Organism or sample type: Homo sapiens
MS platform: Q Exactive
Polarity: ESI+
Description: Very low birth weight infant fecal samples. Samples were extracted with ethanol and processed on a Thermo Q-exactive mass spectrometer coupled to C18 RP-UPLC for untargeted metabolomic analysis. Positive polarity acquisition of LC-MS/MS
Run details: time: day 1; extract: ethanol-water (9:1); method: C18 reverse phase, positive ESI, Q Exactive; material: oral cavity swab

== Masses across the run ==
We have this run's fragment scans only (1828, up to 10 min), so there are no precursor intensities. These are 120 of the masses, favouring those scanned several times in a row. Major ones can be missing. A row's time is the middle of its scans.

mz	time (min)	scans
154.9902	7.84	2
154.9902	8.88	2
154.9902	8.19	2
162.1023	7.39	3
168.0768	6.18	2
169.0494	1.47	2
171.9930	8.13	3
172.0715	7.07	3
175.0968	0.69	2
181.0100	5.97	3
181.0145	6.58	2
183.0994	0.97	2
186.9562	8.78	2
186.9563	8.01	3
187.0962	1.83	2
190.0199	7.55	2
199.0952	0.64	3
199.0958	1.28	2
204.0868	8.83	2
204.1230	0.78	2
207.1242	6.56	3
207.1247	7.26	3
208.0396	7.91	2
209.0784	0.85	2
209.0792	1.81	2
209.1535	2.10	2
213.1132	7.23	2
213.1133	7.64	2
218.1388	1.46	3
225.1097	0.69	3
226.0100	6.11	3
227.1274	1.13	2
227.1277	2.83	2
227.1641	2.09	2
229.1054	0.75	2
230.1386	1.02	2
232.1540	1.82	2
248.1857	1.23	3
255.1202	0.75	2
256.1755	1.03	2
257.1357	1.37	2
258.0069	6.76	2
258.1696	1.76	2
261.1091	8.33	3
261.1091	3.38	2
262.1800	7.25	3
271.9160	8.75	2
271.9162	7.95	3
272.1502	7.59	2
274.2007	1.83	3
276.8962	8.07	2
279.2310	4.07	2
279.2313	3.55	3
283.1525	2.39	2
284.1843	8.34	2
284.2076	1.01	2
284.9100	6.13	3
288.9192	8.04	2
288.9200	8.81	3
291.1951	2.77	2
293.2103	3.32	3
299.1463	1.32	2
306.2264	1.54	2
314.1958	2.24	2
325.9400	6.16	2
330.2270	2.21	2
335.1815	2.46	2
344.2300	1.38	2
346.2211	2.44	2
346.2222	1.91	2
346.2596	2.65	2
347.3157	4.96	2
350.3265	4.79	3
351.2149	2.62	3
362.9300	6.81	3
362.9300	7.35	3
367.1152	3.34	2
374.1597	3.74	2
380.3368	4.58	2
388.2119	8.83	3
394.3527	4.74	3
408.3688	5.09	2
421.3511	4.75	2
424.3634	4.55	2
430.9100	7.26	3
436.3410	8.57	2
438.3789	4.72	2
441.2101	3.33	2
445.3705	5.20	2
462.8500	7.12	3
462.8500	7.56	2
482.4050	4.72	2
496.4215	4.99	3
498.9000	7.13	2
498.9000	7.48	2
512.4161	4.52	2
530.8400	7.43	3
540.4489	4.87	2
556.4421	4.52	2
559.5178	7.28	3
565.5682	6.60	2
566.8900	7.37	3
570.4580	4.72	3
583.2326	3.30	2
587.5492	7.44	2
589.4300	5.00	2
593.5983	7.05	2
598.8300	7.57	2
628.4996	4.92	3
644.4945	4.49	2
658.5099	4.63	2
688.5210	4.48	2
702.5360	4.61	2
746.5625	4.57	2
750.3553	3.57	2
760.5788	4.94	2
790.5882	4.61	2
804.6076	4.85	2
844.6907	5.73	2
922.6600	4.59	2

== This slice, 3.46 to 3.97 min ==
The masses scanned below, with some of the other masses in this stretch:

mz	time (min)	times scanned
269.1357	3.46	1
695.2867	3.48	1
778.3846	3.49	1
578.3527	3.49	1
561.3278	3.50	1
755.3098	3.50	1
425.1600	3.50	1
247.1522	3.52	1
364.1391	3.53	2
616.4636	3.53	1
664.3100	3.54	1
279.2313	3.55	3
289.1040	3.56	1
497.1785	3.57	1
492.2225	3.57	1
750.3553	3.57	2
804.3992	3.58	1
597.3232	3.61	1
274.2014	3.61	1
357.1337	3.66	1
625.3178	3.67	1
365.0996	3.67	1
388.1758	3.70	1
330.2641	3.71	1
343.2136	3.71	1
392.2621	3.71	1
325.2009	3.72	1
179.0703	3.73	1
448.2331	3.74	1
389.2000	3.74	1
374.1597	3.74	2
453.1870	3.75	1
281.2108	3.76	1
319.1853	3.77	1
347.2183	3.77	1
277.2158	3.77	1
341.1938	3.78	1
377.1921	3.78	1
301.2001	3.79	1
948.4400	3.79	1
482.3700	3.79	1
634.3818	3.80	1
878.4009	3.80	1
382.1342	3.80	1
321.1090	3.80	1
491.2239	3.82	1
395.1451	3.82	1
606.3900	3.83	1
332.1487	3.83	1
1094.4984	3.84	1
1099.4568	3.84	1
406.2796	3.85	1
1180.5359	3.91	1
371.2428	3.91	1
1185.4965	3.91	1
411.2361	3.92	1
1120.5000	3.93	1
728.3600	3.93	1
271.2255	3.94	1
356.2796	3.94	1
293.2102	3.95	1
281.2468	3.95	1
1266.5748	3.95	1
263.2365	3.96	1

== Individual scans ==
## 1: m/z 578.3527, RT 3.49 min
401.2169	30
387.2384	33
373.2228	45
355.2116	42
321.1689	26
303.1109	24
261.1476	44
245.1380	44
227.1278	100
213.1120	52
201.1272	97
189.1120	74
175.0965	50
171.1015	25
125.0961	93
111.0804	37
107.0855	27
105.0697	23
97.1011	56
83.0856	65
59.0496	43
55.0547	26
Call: Ion formula C28H52NO11+; adduct and structure open. Class: Glycerolipids.
Fragment ions:
55.0547 C4H7+
59.0496 C3H7O+
83.0856 C6H11+
97.1011 C7H13+
105.0697 C8H9+
107.0855 C8H11+
111.0804 C7H11O+
125.0961 C8H13O+
171.1015 C9H15O3+
175.0965 C8H15O4+
189.1120 C9H17O4+
201.1272 C14H17O+
213.1120 C11H17O4+
227.1278 C12H19O4+
245.1380 C12H21O5+
261.1476 C16H21O3+
303.1109 C16H17NO5+•
355.2116 C19H31O6+
373.2228 C19H33O7+
387.2384 C20H35O7+
401.2169 C20H33O8+

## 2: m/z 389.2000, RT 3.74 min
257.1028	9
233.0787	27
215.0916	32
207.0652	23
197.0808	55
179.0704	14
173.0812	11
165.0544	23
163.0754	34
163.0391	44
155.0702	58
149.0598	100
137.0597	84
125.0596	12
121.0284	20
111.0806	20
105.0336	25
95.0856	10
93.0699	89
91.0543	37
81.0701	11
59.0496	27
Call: Fragments with one fitting formula: 95.0856 C7H11+, 93.0699 C7H9+, 91.0543 C7H7+, 81.0701 C6H9+, 59.0496 C3H7O+. Possible markers: 91.0543 (benzyl or tropylium).

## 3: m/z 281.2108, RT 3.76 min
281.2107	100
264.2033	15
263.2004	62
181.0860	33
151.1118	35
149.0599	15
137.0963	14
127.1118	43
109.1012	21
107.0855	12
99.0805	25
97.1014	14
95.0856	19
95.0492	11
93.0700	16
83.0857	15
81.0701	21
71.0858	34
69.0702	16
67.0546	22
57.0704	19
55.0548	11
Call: C17H29O3+; most likely C17H28O3 as [M+H]+. No structure assigned.
Fragment ions:
55.0548 C4H7+
57.0704 C4H9+
67.0546 C5H7+
69.0702 C5H9+
71.0858 C5H11+
81.0701 C6H9+
83.0857 C6H11+
93.0700 C7H9+
95.0492 C6H7O+
95.0856 C7H11+
97.1014 C7H13+
99.0805 C6H11O+
107.0855 C8H11+
109.1012 C8H13+
127.1118 C8H15O+
137.0963 C9H13O+
149.0599 C9H9O2+
151.1118 C10H15O+
181.0860 C10H13O3+
263.2004 C17H27O2+ (H2O lost)
281.2107 C17H29O3+ precursor
Structure candidates for C17H28O3 [M+H]+, most likely first:
5-Pentyl-2-furanoctanoic acid, CCCCCc1ccc(CCCCCCCC(=O)O)o1 (0.34)
other (0.66)

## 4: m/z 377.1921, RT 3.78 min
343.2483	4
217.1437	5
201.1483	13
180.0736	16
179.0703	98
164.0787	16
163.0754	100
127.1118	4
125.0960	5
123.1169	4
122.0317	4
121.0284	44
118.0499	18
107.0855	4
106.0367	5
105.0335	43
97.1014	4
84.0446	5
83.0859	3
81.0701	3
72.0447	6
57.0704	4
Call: Fragments with one fitting formula: 118.0499 C4H8NO3+, 72.0447 C3H6NO+.

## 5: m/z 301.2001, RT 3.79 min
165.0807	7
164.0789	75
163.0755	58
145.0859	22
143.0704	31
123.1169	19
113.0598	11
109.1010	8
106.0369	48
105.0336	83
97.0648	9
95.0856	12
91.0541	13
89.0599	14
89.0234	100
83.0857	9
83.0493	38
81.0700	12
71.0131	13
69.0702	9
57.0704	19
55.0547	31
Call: Best ion formula, uncertain: C16H29O5+. This ion alone may not settle the call.
Fragment ions:
55.0547 C4H7+
57.0704 C4H9+
69.0702 C5H9+
71.0131 C3H3O2+
81.0700 C6H9+
83.0493 C5H7O+
83.0857 C6H11+
89.0234 C3H5O3+
89.0599 C4H9O2+
91.0541 C7H7+
95.0856 C7H11+
97.0648 C6H9O+
105.0336 C7H5O+
109.1010 C8H13+
113.0598 C6H9O2+
123.1169 C9H15+
143.0704 C7H11O3+
145.0859 C7H13O3+
163.0755 C10H11O2+

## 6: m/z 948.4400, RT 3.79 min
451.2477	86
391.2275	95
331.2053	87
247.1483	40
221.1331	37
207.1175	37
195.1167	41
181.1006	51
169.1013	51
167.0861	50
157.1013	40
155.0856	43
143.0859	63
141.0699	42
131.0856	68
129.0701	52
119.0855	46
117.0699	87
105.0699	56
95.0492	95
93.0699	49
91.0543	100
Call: Fragments with one fitting formula: 169.1013 C13H13+, 157.1013 C12H13+, 155.0856 C12H11+, 143.0859 C11H11+, 141.0699 C11H9+, 131.0856 C10H11+, 129.0701 C10H9+, 119.0855 C9H11+, 117.0699 C9H9+, 105.0699 C8H9+, 93.0699 C7H9+, 91.0543 C7H7+. Possible markers: 91.0543 (benzyl or tropylium).

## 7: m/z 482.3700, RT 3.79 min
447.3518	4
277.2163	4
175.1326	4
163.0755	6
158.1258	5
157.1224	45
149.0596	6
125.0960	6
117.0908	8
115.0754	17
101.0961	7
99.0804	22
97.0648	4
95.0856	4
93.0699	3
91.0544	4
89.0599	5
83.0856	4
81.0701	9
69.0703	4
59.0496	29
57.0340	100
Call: C24H52NO8+; most likely C24H48O8 as [M+NH4]+. No structure assigned.
Fragment ions:
57.0340 C3H5O+
59.0496 C3H7O+
81.0701 C6H9+
89.0599 C4H9O2+
97.0648 C6H9O+
99.0804 C6H11O+
101.0961 C6H13O+
115.0754 C6H11O2+
117.0908 C6H13O2+
125.0960 C8H13O+
149.0596 C9H9O2+
157.1224 C9H17O2+
163.0755 C10H11O2+
Structure candidates for C24H48O8 [M+NH4]+, most likely first:
C=CCOCC(C)OCC(C)OCC(C)OCC(C)OCC(C)OCC(C)OCC(C)O (in silico) (0.10)
1,5,9,13,17,21,25,29-octaoxacyclodotriacontane, C1COCCCOCCCOCCCOCCCOCCCOCCCOCCCOC1 (0.08)
other (0.82)

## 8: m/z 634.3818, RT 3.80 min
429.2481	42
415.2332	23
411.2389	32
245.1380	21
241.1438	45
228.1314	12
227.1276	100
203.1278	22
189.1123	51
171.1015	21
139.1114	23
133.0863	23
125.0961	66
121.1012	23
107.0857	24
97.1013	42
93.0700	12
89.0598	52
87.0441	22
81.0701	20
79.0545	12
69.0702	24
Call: Best ion formula, uncertain: C31H56NO12+.
Fragment ions:
69.0702 C5H9+
79.0545 C6H7+
81.0701 C6H9+
87.0441 C4H7O2+
89.0598 C4H9O2+
93.0700 C7H9+
97.1013 C7H13+
107.0857 C8H11+
121.1012 C9H13+
125.0961 C8H13O+
133.0863 C6H13O3+
139.1114 C9H15O+
171.1015 C9H15O3+
189.1123 C9H17O4+
203.1278 C10H19O4+
227.1276 C12H19O4+
241.1438 C13H21O4+
245.1380 C12H21O5+
411.2389 C22H35O7+
415.2332 C21H35O8+
429.2481 C22H37O8+

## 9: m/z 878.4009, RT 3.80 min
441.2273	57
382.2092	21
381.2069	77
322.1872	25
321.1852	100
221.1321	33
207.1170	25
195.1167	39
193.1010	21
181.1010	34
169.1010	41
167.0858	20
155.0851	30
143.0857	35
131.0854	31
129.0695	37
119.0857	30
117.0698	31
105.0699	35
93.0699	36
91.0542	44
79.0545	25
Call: Fragments with one fitting formula: 169.1010 C13H13+, 155.0851 C12H11+, 143.0857 C11H11+, 131.0854 C10H11+, 129.0695 C10H9+, 119.0857 C9H11+, 117.0698 C9H9+, 105.0699 C8H9+, 93.0699 C7H9+, 91.0542 C7H7+, 79.0545 C6H7+. Possible markers: 91.0542 (benzyl or tropylium).

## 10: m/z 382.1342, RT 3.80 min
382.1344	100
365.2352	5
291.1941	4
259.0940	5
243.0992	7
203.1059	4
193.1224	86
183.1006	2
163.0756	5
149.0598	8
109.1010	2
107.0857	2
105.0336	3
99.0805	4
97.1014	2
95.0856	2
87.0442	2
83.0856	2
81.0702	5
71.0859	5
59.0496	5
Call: Candidate ion formulas, none certain: C14H24NO11+, score 0.75; C18H25ClN3O2S+, score 0.08. If C14H24NO11+: peaks explained: 203.1059 C13H15O2+, 193.1224 C12H17O2+, 163.0756 C10H11O2+, 149.0598 C9H9O2+, 99.0805 C6H11O+, 81.0702 C6H9+, 71.0859 C5H11+, 59.0496 C3H7O+.

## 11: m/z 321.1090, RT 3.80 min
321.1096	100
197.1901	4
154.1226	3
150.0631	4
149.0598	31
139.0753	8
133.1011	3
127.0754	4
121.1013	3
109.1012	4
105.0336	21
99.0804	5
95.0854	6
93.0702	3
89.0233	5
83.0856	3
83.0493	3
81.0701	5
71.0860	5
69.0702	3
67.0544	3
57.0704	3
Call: Best ion formula, uncertain: C15H22KO5+.
Fragment ions:
57.0704 C4H9+
67.0544 C5H7+
69.0702 C5H9+
71.0860 C5H11+
81.0701 C6H9+
83.0493 C5H7O+
83.0856 C6H11+
89.0233 C3H5O3+
93.0702 C7H9+
95.0854 C7H11+
99.0804 C6H11O+
105.0336 C7H5O+
109.1012 C8H13+
121.1013 C9H13+
127.0754 C7H11O2+
133.1011 C10H13+
139.0753 C8H11O2+
149.0598 C9H9O2+
321.1096 C15H22KO5+ precursor

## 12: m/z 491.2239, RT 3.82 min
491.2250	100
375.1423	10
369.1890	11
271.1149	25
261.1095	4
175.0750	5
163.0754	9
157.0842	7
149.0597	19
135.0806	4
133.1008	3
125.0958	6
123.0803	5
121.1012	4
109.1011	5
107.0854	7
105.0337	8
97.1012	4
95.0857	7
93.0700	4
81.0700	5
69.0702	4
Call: C24H36NaO9+; most likely C24H36O9 as [M+Na]+. No structure assigned. Class: Benzene and substituted derivatives.
Fragment ions:
69.0702 C5H9+
81.0700 C6H9+
93.0700 C7H9+
95.0857 C7H11+
97.1012 C7H13+
105.0337 C7H5O+
107.0854 C8H11+
109.1011 C8H13+
121.1012 C9H13+
123.0803 C8H11O+
125.0958 C8H13O+
133.1008 C10H13+
135.0806 C9H11O+
149.0597 C9H9O2+
157.0842 C6H14NaO3+
163.0754 C10H11O2+
175.0750 C11H11O2+
261.1095 C13H18NaO4+
271.1149 C11H20NaO6+
375.1423 C18H24NaO7+
491.2250 C24H36NaO9+ precursor

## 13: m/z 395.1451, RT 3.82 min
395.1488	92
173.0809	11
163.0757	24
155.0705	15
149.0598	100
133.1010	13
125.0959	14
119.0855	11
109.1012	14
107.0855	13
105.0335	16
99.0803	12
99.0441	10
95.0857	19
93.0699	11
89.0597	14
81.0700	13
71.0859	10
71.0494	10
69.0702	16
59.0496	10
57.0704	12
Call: Fragments with one fitting formula: 155.0705 C8H11O3+, 133.1010 C10H13+, 119.0855 C9H11+, 109.1012 C8H13+, 107.0855 C8H11+, 95.0857 C7H11+, 93.0699 C7H9+, 89.0597 C4H9O2+, 81.0700 C6H9+, 71.0859 C5H11+, 71.0494 C4H7O+, 69.0702 C5H9+, 59.0496 C3H7O+, 57.0704 C4H9+. Candidate ion formulas, none certain: C18H23N2O8+, score 0.42; C16H28O9P+, score 0.23. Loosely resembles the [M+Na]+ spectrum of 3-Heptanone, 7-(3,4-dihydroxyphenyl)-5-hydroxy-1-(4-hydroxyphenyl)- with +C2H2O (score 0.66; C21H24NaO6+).

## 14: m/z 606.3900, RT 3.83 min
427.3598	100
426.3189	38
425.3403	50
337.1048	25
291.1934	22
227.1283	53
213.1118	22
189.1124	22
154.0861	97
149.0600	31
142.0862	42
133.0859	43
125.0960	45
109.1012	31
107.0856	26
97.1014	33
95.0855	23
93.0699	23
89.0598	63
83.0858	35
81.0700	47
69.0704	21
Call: Fragments with one fitting formula: 109.1012 C8H13+, 107.0856 C8H11+, 97.1014 C7H13+, 95.0855 C7H11+, 93.0699 C7H9+, 89.0598 C4H9O2+, 83.0858 C6H11+, 81.0700 C6H9+, 69.0704 C5H9+. Possible markers: 89.0598 (polyethylene glycol unit).

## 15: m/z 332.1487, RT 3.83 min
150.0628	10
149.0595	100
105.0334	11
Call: Tentatively Diethylene glycol dibenzoate, O=C(OCCOCCOC(=O)c1ccccc1)c1ccccc1 (C18H18O5, [M+NH4]+). Class: Benzene and substituted derivatives.
Fragment ions:
105.0334 C7H5O+
149.0595 C9H9O2+
Structure candidates for C18H18O5 [M+NH4]+, most likely first:
Diethylene glycol dibenzoate, O=C(OCCOCCOC(=O)c1ccccc1)c1ccccc1 (0.70)
other (0.30)

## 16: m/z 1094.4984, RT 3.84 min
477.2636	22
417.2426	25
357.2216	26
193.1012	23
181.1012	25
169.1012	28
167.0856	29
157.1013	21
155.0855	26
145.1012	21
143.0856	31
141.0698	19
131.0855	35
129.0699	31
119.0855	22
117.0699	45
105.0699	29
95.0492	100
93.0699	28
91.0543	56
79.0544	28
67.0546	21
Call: Fragments with one fitting formula: 169.1012 C13H13+, 157.1013 C12H13+, 155.0855 C12H11+, 145.1012 C11H13+, 143.0856 C11H11+, 141.0698 C11H9+, 131.0855 C10H11+, 129.0699 C10H9+, 119.0855 C9H11+, 117.0699 C9H9+, 105.0699 C8H9+, 93.0699 C7H9+, 91.0543 C7H7+, 79.0544 C6H7+, 67.0546 C5H7+. Possible markers: 91.0543 (benzyl or tropylium).

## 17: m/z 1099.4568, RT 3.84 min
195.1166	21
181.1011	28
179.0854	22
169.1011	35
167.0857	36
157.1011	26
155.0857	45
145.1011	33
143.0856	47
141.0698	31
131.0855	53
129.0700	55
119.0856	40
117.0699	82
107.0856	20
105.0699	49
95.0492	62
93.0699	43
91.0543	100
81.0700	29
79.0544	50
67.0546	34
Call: Fragments with one fitting formula: 169.1011 C13H13+, 157.1011 C12H13+, 155.0857 C12H11+, 145.1011 C11H13+, 143.0856 C11H11+, 141.0698 C11H9+, 131.0855 C10H11+, 129.0700 C10H9+, 119.0856 C9H11+, 117.0699 C9H9+, 107.0856 C8H11+, 105.0699 C8H9+, 93.0699 C7H9+, 91.0543 C7H7+, 81.0700 C6H9+, 79.0544 C6H7+, 67.0546 C5H7+. Possible markers: 91.0543 (benzyl or tropylium).

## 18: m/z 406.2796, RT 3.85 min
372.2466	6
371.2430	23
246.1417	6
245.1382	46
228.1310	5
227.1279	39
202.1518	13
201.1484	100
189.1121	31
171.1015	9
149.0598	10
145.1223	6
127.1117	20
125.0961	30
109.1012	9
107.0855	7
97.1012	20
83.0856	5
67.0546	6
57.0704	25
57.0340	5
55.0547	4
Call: Best ion formula, uncertain: C20H40NO7+.
Fragment ions:
55.0547 C4H7+
57.0340 C3H5O+
57.0704 C4H9+
67.0546 C5H7+
83.0856 C6H11+
97.1012 C7H13+
107.0855 C8H11+
109.1012 C8H13+
125.0961 C8H13O+
127.1117 C8H15O+
145.1223 C8H17O2+
149.0598 C9H9O2+
171.1015 C9H15O3+
189.1121 C9H17O4+
201.1484 C11H21O3+
245.1382 C12H21O5+
371.2430 C20H35O6+ (H2O + NH3 lost)

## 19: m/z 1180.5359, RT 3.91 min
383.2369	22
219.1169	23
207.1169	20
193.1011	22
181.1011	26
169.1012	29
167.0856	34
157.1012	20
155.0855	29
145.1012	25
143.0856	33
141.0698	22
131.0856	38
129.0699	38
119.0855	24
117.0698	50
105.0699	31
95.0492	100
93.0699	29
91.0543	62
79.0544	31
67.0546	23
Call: Fragments with one fitting formula: 169.1012 C13H13+, 157.1012 C12H13+, 155.0855 C12H11+, 145.1012 C11H13+, 143.0856 C11H11+, 141.0698 C11H9+, 131.0856 C10H11+, 129.0699 C10H9+, 119.0855 C9H11+, 117.0698 C9H9+, 105.0699 C8H9+, 93.0699 C7H9+, 91.0543 C7H7+, 79.0544 C6H7+, 67.0546 C5H7+. Possible markers: 91.0543 (benzyl or tropylium).

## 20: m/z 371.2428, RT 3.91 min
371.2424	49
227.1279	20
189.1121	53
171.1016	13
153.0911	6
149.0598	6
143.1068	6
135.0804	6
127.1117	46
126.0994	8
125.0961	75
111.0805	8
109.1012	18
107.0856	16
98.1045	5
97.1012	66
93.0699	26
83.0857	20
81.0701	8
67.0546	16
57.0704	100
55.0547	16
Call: Best ion formula, uncertain: C20H35O6+.
Fragment ions:
55.0547 C4H7+
57.0704 C4H9+
67.0546 C5H7+
81.0701 C6H9+
83.0857 C6H11+
93.0699 C7H9+
97.1012 C7H13+
107.0856 C8H11+
109.1012 C8H13+
111.0805 C7H11O+
125.0961 C8H13O+
127.1117 C8H15O+
135.0804 C9H11O+
143.1068 C8H15O2+
149.0598 C9H9O2+
153.0911 C9H13O2+
171.1016 C9H15O3+
189.1121 C9H17O4+
227.1279 C12H19O4+
371.2424 C20H35O6+ precursor

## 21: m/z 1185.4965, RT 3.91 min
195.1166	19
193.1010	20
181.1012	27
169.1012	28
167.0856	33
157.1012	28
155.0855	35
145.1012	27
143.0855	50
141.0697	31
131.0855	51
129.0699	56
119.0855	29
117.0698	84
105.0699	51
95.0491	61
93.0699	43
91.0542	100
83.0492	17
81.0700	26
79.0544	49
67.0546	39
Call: Fragments with one fitting formula: 169.1012 C13H13+, 157.1012 C12H13+, 155.0855 C12H11+, 145.1012 C11H13+, 143.0855 C11H11+, 141.0697 C11H9+, 131.0855 C10H11+, 129.0699 C10H9+, 119.0855 C9H11+, 117.0698 C9H9+, 105.0699 C8H9+, 93.0699 C7H9+, 91.0542 C7H7+, 81.0700 C6H9+, 79.0544 C6H7+, 67.0546 C5H7+. Possible markers: 91.0542 (benzyl or tropylium).

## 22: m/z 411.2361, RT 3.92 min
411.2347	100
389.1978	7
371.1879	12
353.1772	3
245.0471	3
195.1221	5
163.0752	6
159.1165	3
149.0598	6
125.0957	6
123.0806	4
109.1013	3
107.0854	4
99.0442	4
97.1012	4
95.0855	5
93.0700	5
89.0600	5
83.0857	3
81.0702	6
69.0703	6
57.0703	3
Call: Best ion formula, uncertain: C20H36NaO7+. A better scan would help confirm this.
Fragment ions:
57.0703 C4H9+
69.0703 C5H9+
81.0702 C6H9+
83.0857 C6H11+
89.0600 C4H9O2+
93.0700 C7H9+
95.0855 C7H11+
97.1012 C7H13+
99.0442 C5H7O2+
107.0854 C8H11+
109.1013 C8H13+
123.0806 C8H11O+
125.0957 C8H13O+
149.0598 C9H9O2+
159.1165 C12H15+
163.0752 C10H11O2+
195.1221 C8H19O5+
411.2347 C20H36NaO7+ precursor

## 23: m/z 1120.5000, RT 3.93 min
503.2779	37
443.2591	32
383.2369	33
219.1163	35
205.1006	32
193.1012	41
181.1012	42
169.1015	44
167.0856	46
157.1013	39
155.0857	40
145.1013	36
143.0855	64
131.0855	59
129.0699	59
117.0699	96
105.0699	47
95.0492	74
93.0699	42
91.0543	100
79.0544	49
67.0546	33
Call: Fragments with one fitting formula: 169.1015 C13H13+, 157.1013 C12H13+, 155.0857 C12H11+, 145.1013 C11H13+, 143.0855 C11H11+, 131.0855 C10H11+, 129.0699 C10H9+, 117.0699 C9H9+, 105.0699 C8H9+, 93.0699 C7H9+, 91.0543 C7H7+, 79.0544 C6H7+, 67.0546 C5H7+. Possible markers: 91.0543 (benzyl or tropylium).

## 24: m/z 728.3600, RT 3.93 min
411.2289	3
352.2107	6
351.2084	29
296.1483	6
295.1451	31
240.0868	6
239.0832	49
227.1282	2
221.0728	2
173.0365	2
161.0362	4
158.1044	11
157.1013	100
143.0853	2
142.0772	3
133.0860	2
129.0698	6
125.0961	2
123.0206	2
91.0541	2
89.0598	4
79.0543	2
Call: Fragments with one fitting formula: 157.1013 C12H13+, 129.0698 C10H9+.

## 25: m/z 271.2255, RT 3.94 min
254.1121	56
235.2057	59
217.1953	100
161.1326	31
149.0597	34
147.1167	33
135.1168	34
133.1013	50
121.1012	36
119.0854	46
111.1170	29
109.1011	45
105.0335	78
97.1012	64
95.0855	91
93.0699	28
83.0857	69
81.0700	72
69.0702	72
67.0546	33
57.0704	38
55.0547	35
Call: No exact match. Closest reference: FA 18:1;O2 ([M+H]+ 315.2530), shifted by -44.0262 (-C2H4O). That gives C16H30O3 ([M+H]+). The scaffold is a hypothesis.
Fragment ions:
55.0547 C4H7+
57.0704 C4H9+
67.0546 C5H7+
69.0702 C5H9+
81.0700 C6H9+
83.0857 C6H11+
93.0699 C7H9+
95.0855 C7H11+
97.1012 C7H13+
109.1011 C8H13+
119.0854 C9H11+
121.1012 C9H13+
133.1013 C10H13+
135.1168 C10H15+
147.1167 C11H15+
217.1953 C16H25+ (3 H2O lost)
235.2057 C16H27O+ (2 H2O lost)

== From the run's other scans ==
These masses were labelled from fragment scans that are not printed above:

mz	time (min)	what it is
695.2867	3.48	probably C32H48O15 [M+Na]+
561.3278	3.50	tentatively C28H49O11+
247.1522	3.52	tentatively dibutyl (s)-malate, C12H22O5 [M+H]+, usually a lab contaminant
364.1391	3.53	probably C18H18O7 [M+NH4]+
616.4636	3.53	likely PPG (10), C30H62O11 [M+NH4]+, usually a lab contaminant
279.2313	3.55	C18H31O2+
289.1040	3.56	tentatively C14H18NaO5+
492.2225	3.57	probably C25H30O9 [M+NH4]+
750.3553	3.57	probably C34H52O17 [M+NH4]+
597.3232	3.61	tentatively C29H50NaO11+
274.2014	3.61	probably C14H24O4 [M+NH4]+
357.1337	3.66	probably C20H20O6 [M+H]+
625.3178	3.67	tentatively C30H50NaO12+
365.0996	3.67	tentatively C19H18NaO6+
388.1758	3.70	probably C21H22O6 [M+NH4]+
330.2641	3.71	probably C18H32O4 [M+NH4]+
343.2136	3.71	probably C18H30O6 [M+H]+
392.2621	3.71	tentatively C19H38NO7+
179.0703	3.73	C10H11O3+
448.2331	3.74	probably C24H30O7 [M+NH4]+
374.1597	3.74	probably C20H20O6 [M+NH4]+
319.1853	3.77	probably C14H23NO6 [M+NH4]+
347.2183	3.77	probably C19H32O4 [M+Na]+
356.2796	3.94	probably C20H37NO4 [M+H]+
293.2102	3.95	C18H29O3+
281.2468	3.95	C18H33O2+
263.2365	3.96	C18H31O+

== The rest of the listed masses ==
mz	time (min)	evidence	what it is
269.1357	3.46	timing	probably [M+Na]+ of the molecule that gives 247.1522 (tentatively dibutyl (s)-malate), usually a lab contaminant
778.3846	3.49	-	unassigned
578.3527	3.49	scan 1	C28H52NO11+
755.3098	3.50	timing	probably [M+Na]+ of the molecule that gives 750.3553 (C34H52O17)
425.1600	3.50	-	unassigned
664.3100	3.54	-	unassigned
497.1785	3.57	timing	probably [M+Na]+ of the molecule that gives 492.2225 (C25H30O9)
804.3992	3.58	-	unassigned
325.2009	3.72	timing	probably [M+H-H2O]+ of the molecule that gives 343.2136 (C18H30O6)
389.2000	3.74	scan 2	unassigned
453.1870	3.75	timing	probably [M+Na]+ of the molecule that gives 448.2331 (C24H30O7)
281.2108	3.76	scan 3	probably C17H28O3 [M+H]+
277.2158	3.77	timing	probably [M+H-2H2O]+ of the molecule that gives 330.2641 (C18H32O4)
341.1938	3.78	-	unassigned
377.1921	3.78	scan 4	unassigned
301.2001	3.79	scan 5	tentatively C16H29O5+
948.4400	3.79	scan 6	unassigned
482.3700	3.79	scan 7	probably C24H48O8 [M+NH4]+
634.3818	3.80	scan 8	tentatively C31H56NO12+
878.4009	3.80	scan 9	unassigned
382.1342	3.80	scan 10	unassigned
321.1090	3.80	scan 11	tentatively C15H22KO5+
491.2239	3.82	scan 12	probably C24H36O9 [M+Na]+
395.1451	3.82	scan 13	unassigned
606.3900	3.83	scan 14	unassigned
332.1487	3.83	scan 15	tentatively Diethylene glycol dibenzoate, C18H18O5 [M+NH4]+, usually a lab contaminant
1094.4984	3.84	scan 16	unassigned
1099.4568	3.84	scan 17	unassigned
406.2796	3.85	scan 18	tentatively C20H40NO7+
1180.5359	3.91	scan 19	unassigned
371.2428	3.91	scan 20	tentatively C20H35O6+
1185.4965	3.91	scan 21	unassigned
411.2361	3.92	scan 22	tentatively C20H36NaO7+
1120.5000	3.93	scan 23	unassigned
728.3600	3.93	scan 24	unassigned
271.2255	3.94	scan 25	probably C16H30O3 [M+H]+
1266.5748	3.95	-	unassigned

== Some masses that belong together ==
- At 3.52 min, 2 masses probably come from one molecule, tentatively dibutyl (s)-malate (C12H22O5), usually a lab contaminant: 247.1522 [M+H]+ and 269.1357 [M+Na]+.
- At 3.57 min, 2 masses probably come from one molecule, C25H30O9: 492.2225 [M+NH4]+ and 497.1785 [M+Na]+.
- At 3.57 min, 2 masses probably come from one molecule, C34H52O17: 750.3553 [M+NH4]+ and 755.3098 [M+Na]+.
- At 3.71 min, 2 masses probably come from one molecule, C18H32O4: 330.2641 [M+NH4]+ and 277.2158 [M+H-2H2O]+.
- At 3.71 min, 2 masses probably come from one molecule, C18H30O6: 343.2136 [M+H]+ and 325.2009 [M+H-H2O]+.
- At 3.74 min, 2 masses probably come from one molecule, C24H30O7: 448.2331 [M+NH4]+ and 453.1870 [M+Na]+.